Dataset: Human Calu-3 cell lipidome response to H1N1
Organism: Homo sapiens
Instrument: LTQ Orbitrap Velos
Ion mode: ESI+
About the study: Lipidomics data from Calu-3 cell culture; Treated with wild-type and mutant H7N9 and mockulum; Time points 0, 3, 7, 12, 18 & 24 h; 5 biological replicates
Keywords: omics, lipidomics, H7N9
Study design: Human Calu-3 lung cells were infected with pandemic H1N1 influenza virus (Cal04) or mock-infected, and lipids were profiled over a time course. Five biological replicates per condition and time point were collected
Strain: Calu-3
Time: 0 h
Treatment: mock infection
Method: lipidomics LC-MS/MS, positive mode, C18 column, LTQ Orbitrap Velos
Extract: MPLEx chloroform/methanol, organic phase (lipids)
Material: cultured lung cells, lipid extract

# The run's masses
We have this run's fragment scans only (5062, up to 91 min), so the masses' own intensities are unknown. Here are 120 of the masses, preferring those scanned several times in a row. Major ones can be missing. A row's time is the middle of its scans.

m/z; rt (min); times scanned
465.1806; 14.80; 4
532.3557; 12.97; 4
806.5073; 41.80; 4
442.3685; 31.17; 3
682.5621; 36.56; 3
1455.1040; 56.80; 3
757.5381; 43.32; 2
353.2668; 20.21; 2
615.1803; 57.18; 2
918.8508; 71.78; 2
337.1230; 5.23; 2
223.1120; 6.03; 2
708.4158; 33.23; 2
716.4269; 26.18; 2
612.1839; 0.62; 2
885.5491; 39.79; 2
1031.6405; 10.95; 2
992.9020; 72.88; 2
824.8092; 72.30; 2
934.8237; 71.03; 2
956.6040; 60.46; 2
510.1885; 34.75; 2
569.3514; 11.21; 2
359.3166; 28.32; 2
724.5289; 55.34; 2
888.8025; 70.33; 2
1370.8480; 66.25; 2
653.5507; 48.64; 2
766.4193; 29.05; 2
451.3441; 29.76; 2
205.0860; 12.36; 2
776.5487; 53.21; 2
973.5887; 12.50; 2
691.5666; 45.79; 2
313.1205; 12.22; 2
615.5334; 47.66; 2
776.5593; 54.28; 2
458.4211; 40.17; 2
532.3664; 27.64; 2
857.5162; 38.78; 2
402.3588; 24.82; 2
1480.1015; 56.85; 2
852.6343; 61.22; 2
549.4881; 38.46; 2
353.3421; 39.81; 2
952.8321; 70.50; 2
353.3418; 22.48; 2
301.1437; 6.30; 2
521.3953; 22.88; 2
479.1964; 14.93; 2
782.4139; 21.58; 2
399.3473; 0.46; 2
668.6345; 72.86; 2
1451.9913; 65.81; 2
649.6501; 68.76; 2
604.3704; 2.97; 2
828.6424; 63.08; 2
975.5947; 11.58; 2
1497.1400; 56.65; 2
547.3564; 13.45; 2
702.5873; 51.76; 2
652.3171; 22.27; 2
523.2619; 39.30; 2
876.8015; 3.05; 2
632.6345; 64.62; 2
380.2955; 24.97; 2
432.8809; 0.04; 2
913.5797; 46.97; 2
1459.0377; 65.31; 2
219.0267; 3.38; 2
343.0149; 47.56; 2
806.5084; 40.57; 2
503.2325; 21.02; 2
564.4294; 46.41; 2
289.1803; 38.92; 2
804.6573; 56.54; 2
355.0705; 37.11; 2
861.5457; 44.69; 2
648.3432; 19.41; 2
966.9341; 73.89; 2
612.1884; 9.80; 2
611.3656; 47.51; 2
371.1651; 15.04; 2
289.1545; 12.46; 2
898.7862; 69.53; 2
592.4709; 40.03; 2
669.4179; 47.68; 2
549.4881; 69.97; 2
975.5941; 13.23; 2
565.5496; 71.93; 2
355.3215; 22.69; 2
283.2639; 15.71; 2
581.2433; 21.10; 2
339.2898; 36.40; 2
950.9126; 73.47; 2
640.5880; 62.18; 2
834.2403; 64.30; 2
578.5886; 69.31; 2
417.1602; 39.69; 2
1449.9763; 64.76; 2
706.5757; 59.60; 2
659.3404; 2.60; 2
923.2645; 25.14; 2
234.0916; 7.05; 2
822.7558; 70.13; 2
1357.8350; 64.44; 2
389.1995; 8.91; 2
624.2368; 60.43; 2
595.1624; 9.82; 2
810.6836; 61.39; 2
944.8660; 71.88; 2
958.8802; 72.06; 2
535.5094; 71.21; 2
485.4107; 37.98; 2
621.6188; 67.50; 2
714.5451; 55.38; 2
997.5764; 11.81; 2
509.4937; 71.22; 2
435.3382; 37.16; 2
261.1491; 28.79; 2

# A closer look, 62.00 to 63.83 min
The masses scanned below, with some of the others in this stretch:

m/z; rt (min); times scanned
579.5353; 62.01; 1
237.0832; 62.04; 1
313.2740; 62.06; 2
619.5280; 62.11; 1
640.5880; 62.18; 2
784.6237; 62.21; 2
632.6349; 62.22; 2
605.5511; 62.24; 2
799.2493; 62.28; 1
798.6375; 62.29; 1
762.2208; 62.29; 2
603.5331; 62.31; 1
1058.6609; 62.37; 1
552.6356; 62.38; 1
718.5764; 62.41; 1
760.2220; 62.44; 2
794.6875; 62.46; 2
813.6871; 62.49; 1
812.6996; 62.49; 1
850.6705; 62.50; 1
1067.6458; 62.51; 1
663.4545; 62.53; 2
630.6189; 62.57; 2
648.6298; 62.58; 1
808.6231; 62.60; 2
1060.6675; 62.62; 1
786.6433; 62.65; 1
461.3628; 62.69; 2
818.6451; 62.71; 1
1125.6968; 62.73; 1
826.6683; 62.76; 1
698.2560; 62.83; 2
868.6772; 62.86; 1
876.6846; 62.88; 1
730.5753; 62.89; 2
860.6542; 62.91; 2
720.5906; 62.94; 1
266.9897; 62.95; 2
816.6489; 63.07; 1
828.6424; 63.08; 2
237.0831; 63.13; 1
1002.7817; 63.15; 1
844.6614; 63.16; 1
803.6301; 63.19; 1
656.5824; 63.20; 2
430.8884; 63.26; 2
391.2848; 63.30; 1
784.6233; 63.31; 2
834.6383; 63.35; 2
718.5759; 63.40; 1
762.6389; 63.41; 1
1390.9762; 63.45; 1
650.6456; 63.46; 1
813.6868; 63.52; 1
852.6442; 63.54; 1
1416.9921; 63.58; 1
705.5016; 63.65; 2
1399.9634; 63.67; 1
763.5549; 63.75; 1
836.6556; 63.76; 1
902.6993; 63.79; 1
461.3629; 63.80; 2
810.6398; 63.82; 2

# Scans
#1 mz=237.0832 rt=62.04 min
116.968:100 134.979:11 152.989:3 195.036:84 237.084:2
Likely inorganic or metal-containing ion.

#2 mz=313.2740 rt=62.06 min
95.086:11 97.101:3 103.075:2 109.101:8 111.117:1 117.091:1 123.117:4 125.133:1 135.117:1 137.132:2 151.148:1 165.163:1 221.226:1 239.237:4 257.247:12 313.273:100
Ion formula C19H37O3+; adduct and structure open. Likely class: Glycerolipids.
Peaks: 313.273 precursor; 257.247 C16H33O2+; 239.237 C16H31O+; 221.226 C16H29+; 151.148 C11H19+; 137.132 C10H17+; 135.117 C10H15+; 125.133 C9H17+; 123.117 C9H15+; 117.091 C6H13O2+; 111.117 C8H15+; 109.101 C8H13+; 103.075 C5H11O2+; 97.101 C7H13+; 95.086 C7H11+

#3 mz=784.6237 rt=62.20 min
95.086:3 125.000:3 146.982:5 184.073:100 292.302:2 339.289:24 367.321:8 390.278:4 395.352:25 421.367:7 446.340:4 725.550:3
Probably PE O-40:3, C45H86NO7P, as [M+H]+.
Peaks: 421.367 C27H49O3+; 395.352 C25H47O3+; 367.321 C23H43O3+; 339.289 C21H39O3+; 184.073 C5H15NO4P+

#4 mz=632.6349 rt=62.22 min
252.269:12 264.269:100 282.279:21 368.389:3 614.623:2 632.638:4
The fragments point to ceramide: Cer 18:1;O2/24:0, C42H83NO3, [M+H-H2O]+.
Peaks: 632.638 precursor; 282.279 C18H36NO+; 264.269 C18H34N+; 252.269 C17H34N+

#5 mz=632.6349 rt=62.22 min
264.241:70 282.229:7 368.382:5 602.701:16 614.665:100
Ion formula C42H82NO2+; adduct and structure open. A better scan would help confirm this. Much of the strong signal is not assigned to this ion.

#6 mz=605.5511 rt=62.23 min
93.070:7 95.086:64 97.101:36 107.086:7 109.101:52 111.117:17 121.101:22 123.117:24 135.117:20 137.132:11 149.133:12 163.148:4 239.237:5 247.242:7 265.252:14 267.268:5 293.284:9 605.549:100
Ion C39H73O4+, likely [M+H-H2O]+ of C39H74O5; structure open.
Peaks: 605.549 precursor; 293.284 C20H37O+; 267.268 C18H35O+; 265.252 C18H33O+; 247.242 C18H31+; 239.237 C16H31O+; 163.148 C12H19+; 149.133 C11H17+; 137.132 C10H17+; 135.117 C10H15+; 123.117 C9H15+; 121.101 C9H13+; 111.117 C8H15+; 109.101 C8H13+; 107.086 C8H11+; 97.101 C7H13+; 95.086 C7H11+; 93.070 C7H9+

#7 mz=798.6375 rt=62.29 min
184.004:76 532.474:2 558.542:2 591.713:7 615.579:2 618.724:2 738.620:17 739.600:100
Ion formula probably C46H89NO7P+. This ion alone may not settle the call.
Peaks: 739.600 C44H84O6P+

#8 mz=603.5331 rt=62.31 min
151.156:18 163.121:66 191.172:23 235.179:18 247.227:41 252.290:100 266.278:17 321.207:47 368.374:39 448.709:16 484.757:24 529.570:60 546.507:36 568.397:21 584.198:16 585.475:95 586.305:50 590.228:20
Ion formula probably C37H72NaO4+. This ion alone may not settle the call.

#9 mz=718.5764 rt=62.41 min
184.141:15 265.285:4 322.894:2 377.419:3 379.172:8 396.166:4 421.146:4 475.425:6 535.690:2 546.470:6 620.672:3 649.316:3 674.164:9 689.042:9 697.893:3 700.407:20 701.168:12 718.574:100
Ion formula probably C40H81NO7P+. A better scan would help confirm this.

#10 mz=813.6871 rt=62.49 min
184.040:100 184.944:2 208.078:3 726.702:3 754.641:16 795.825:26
Ion C47H94N2O6P+, likely [M+H]+ of C47H93N2O6P; structure open. A better scan would help confirm this.
Peaks: 184.040 C11H6NO2+

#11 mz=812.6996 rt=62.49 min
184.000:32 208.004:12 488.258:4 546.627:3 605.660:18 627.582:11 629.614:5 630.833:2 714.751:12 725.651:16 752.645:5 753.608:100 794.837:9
Ion formula probably C48H94NO8+. This ion alone may not settle the call.

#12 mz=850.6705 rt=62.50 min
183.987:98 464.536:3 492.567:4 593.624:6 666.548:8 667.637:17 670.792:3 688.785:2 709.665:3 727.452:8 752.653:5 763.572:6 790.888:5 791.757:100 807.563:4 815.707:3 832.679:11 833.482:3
Ion formula probably C50H93NO7P+.

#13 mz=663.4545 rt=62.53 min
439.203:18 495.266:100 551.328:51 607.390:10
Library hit: Tris(2,4-di-tert-butylphenyl)phosphate; C42H63O4P; [M+H]+; CC(C)(C)c1ccc(OP(=O)(Oc2ccc(C(C)(C)C)cc2C(C)(C)C)Oc2ccc(C(C)(C)C)cc2C(C)(C)C)c(C(C)(C)C)c1.
Peaks: 607.390 C38H56O4P+; 551.328 C34H48O4P+; 495.266 C30H40O4P+; 439.203 C26H32O4P+

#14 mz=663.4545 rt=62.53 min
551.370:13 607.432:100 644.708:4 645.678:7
Ion formula C42H64O4P+; adduct and structure open. A better scan would help confirm this.

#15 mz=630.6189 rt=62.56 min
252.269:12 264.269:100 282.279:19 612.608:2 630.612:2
Ion C42H80NO2+, likely [M+H-H2O]+ of C42H81NO3; structure open.
Peaks: 630.612 precursor; 282.279 C18H36NO+; 264.269 C18H34N+; 252.269 C17H34N+

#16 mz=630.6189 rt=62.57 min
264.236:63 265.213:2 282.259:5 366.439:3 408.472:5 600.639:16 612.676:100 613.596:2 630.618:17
Ion formula C42H80NO2+; adduct and structure open. A better scan would help confirm this. Much of the strong signal is not assigned to this ion.

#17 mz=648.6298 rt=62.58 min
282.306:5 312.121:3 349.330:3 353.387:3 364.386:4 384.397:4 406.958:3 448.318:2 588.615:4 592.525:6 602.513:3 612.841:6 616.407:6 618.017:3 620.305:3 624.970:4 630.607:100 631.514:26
Ion formula C42H82NO3+; adduct and structure open. A better scan would help confirm this.

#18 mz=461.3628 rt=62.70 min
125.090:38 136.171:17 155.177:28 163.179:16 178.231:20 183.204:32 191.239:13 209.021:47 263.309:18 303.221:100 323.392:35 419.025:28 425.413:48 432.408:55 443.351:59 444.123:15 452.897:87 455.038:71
Ion formula probably C29H49O4+. A better scan would help confirm this.

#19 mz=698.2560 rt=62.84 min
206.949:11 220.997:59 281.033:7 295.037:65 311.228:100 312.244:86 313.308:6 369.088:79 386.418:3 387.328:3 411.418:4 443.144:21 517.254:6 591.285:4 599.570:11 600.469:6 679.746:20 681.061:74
Likely siloxane background ion. A better scan would help confirm this.

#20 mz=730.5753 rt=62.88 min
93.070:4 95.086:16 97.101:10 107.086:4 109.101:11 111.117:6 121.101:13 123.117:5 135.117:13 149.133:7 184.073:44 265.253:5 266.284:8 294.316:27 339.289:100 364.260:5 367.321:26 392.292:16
Ion formula C41H81NO7P+; adduct and structure open.
Peaks: 392.292 C20H43NO4P+; 367.321 C23H43O3+; 364.260 C18H39NO4P+; 339.289 C21H39O3+; 294.316 C20H40N+; 266.284 C18H36N+; 265.253 C18H33O+; 184.073 C5H15NO4P+; 149.133 C11H17+; 135.117 C10H15+; 123.117 C9H15+; 121.101 C9H13+; 111.117 C8H15+; 109.101 C8H13+; 107.086 C8H11+; 97.101 C7H13+; 95.086 C7H11+

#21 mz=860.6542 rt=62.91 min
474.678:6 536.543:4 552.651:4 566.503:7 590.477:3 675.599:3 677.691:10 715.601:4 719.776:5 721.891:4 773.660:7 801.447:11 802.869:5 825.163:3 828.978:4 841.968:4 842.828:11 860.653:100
Ion formula probably C51H91NO7P+. A better scan would help confirm this.

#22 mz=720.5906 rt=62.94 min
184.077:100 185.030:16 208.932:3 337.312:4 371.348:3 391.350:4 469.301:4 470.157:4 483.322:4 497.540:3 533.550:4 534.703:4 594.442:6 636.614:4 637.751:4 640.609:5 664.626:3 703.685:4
Probably PC O-32:0, C40H82NO7P, as [M+H]+.
Peaks: 337.312 C22H41O2+; 184.077 C12H10NO+

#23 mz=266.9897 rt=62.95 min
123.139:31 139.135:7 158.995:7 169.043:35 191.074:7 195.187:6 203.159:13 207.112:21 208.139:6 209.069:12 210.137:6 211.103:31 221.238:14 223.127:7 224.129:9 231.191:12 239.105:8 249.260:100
Likely inorganic or metal-containing ion. A better scan would help confirm this.

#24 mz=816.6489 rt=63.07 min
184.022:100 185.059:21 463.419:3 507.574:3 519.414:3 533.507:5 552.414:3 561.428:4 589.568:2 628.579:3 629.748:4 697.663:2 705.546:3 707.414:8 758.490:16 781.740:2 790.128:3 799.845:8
Ion formula probably C46H91NO8P+.

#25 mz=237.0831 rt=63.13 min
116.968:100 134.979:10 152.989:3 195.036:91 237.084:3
Likely inorganic or metal-containing ion.

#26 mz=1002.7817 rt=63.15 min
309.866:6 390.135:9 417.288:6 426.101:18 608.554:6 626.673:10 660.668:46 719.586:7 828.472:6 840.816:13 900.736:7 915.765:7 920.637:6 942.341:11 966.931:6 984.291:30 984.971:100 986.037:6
Ion formula probably C56H108NO13+.

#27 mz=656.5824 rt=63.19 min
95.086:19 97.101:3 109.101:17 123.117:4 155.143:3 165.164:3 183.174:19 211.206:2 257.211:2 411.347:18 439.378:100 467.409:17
[M+NH4]+ of TG 36:0, C39H74O6 (rule-based lipid annotation). Only the total of carbons and double bonds is known.
Peaks: 467.409 C29H55O4+; 439.378 C27H51O4+; 411.347 C25H47O4+; 183.174 C12H23O+; 123.117 C9H15+; 109.101 C8H13+; 95.086 C7H11+

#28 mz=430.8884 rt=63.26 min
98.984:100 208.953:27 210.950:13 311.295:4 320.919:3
Likely inorganic or metal-containing ion.

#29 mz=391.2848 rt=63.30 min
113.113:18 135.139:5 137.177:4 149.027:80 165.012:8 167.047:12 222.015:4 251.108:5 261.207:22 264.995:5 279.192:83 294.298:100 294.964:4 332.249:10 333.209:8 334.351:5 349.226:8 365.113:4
Ion formula probably C24H39O4+. Much of the strong signal is not assigned to this ion.

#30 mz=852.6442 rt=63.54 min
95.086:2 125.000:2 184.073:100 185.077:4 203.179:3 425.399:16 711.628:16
The ion is best explained as C49H91NO8P+.
Peaks: 711.628 C47H83O4+; 425.399 C27H53O3+; 184.073 C5H15NO4P+

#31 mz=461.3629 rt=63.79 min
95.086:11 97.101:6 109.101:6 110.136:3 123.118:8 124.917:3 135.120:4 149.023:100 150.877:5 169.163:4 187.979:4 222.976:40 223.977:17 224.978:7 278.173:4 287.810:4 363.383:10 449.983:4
Ion C29H49O4+, likely [M+H]+ of C29H48O4; structure open. A better scan would help confirm this.
Candidates for C29H48O4 [M+H]+, with the chance of each: 12% 1-O-decyl 2-O-undecyl benzene-1,2-dicarboxylate, CCCCCCCCCCCOC(=O)c1ccccc1C(=O)OCCCCCCCCCC; 4% 2-henicosoxycarbonylbenzoic acid, CCCCCCCCCCCCCCCCCCCCCOC(=O)c1ccccc1C(=O)O; 3% 1-O-octyl 2-O-tridecyl benzene-1,2-dicarboxylate, CCCCCCCCCCCCCOC(=O)c1ccccc1C(=O)OCCCCCCCC; 81% other
Peaks: 149.023 C8H5O3+; 123.118 C9H15+; 109.101 C8H13+; 97.101 C7H13+; 95.086 C7H11+

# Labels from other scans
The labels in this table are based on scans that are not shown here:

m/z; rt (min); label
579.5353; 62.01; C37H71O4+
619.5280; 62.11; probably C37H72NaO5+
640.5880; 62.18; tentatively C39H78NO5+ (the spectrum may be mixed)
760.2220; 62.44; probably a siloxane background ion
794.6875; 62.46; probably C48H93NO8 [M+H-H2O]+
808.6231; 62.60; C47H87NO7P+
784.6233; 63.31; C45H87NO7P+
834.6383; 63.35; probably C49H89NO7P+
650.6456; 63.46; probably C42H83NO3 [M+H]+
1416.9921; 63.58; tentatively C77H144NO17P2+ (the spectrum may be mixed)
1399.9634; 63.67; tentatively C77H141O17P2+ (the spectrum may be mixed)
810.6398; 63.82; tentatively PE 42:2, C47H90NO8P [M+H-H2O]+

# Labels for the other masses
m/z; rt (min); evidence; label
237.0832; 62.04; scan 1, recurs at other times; probably an inorganic or metal-containing ion (perhaps background, or a peak's tail)
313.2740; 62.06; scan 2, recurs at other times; C19H37O3+ (perhaps background, or a peak's tail)
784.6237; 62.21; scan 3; likely PE O-40:3, C45H86NO7P [M+H]+
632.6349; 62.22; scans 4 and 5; Cer 18:1;O2/24:0, C42H83NO3 [M+H-H2O]+
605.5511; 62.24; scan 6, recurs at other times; probably C39H74O5 [M+H-H2O]+ (perhaps background, or a peak's tail)
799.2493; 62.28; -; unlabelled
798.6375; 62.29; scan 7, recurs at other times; tentatively C46H89NO7P+ (perhaps background, or a peak's tail)
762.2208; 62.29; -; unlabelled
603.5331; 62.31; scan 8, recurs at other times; tentatively C37H72NaO4+ (perhaps background, or a peak's tail)
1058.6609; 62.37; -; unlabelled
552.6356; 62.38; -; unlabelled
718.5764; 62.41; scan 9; tentatively C40H81NO7P+
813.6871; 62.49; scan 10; probably C47H93N2O6P [M+H]+
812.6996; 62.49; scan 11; tentatively C48H94NO8+
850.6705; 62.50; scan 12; tentatively C50H93NO7P+
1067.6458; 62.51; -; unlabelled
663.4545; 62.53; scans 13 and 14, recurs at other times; putatively Tris(2,4-di-tert-butylphenyl)phosphate, C42H63O4P [M+H]+, usually a lab contaminant (perhaps background, or a peak's tail)
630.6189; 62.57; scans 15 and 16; probably C42H81NO3 [M+H-H2O]+
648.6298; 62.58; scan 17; probably C42H82NO3+
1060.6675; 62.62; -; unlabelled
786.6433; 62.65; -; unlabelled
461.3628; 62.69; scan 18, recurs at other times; tentatively C29H49O4+ (perhaps background, or a peak's tail)
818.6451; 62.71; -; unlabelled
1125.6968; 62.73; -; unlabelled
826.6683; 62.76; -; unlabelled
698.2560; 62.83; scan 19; probably a siloxane background ion
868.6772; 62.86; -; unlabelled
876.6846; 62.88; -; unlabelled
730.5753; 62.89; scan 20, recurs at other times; C41H81NO7P+ (perhaps background, or a peak's tail)
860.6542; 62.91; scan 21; tentatively C51H91NO7P+
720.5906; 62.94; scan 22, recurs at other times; likely PC O-32:0, C40H82NO7P [M+H]+ (perhaps background, or a peak's tail)
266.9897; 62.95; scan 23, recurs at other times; probably an inorganic or metal-containing ion (perhaps background, or a peak's tail)
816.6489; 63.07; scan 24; tentatively C46H91NO8P+
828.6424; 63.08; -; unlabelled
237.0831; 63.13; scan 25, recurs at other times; probably an inorganic or metal-containing ion (perhaps background, or a peak's tail)
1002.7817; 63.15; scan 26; tentatively C56H108NO13+
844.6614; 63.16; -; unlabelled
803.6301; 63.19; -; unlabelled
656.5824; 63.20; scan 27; TG 36:0, C39H74O6 [M+NH4]+
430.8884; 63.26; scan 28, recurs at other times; probably an inorganic or metal-containing ion (perhaps background, or a peak's tail)
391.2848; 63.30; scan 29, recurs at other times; tentatively C24H39O4+ (the spectrum may be mixed) (perhaps background, or a peak's tail)
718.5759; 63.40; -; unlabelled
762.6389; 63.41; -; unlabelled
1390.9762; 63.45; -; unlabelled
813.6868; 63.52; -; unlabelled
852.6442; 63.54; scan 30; C49H91NO8P+
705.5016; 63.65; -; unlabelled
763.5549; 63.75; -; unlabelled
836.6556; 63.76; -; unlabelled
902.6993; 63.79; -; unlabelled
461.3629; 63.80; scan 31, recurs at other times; probably C29H48O4 [M+H]+ (perhaps background, or a peak's tail)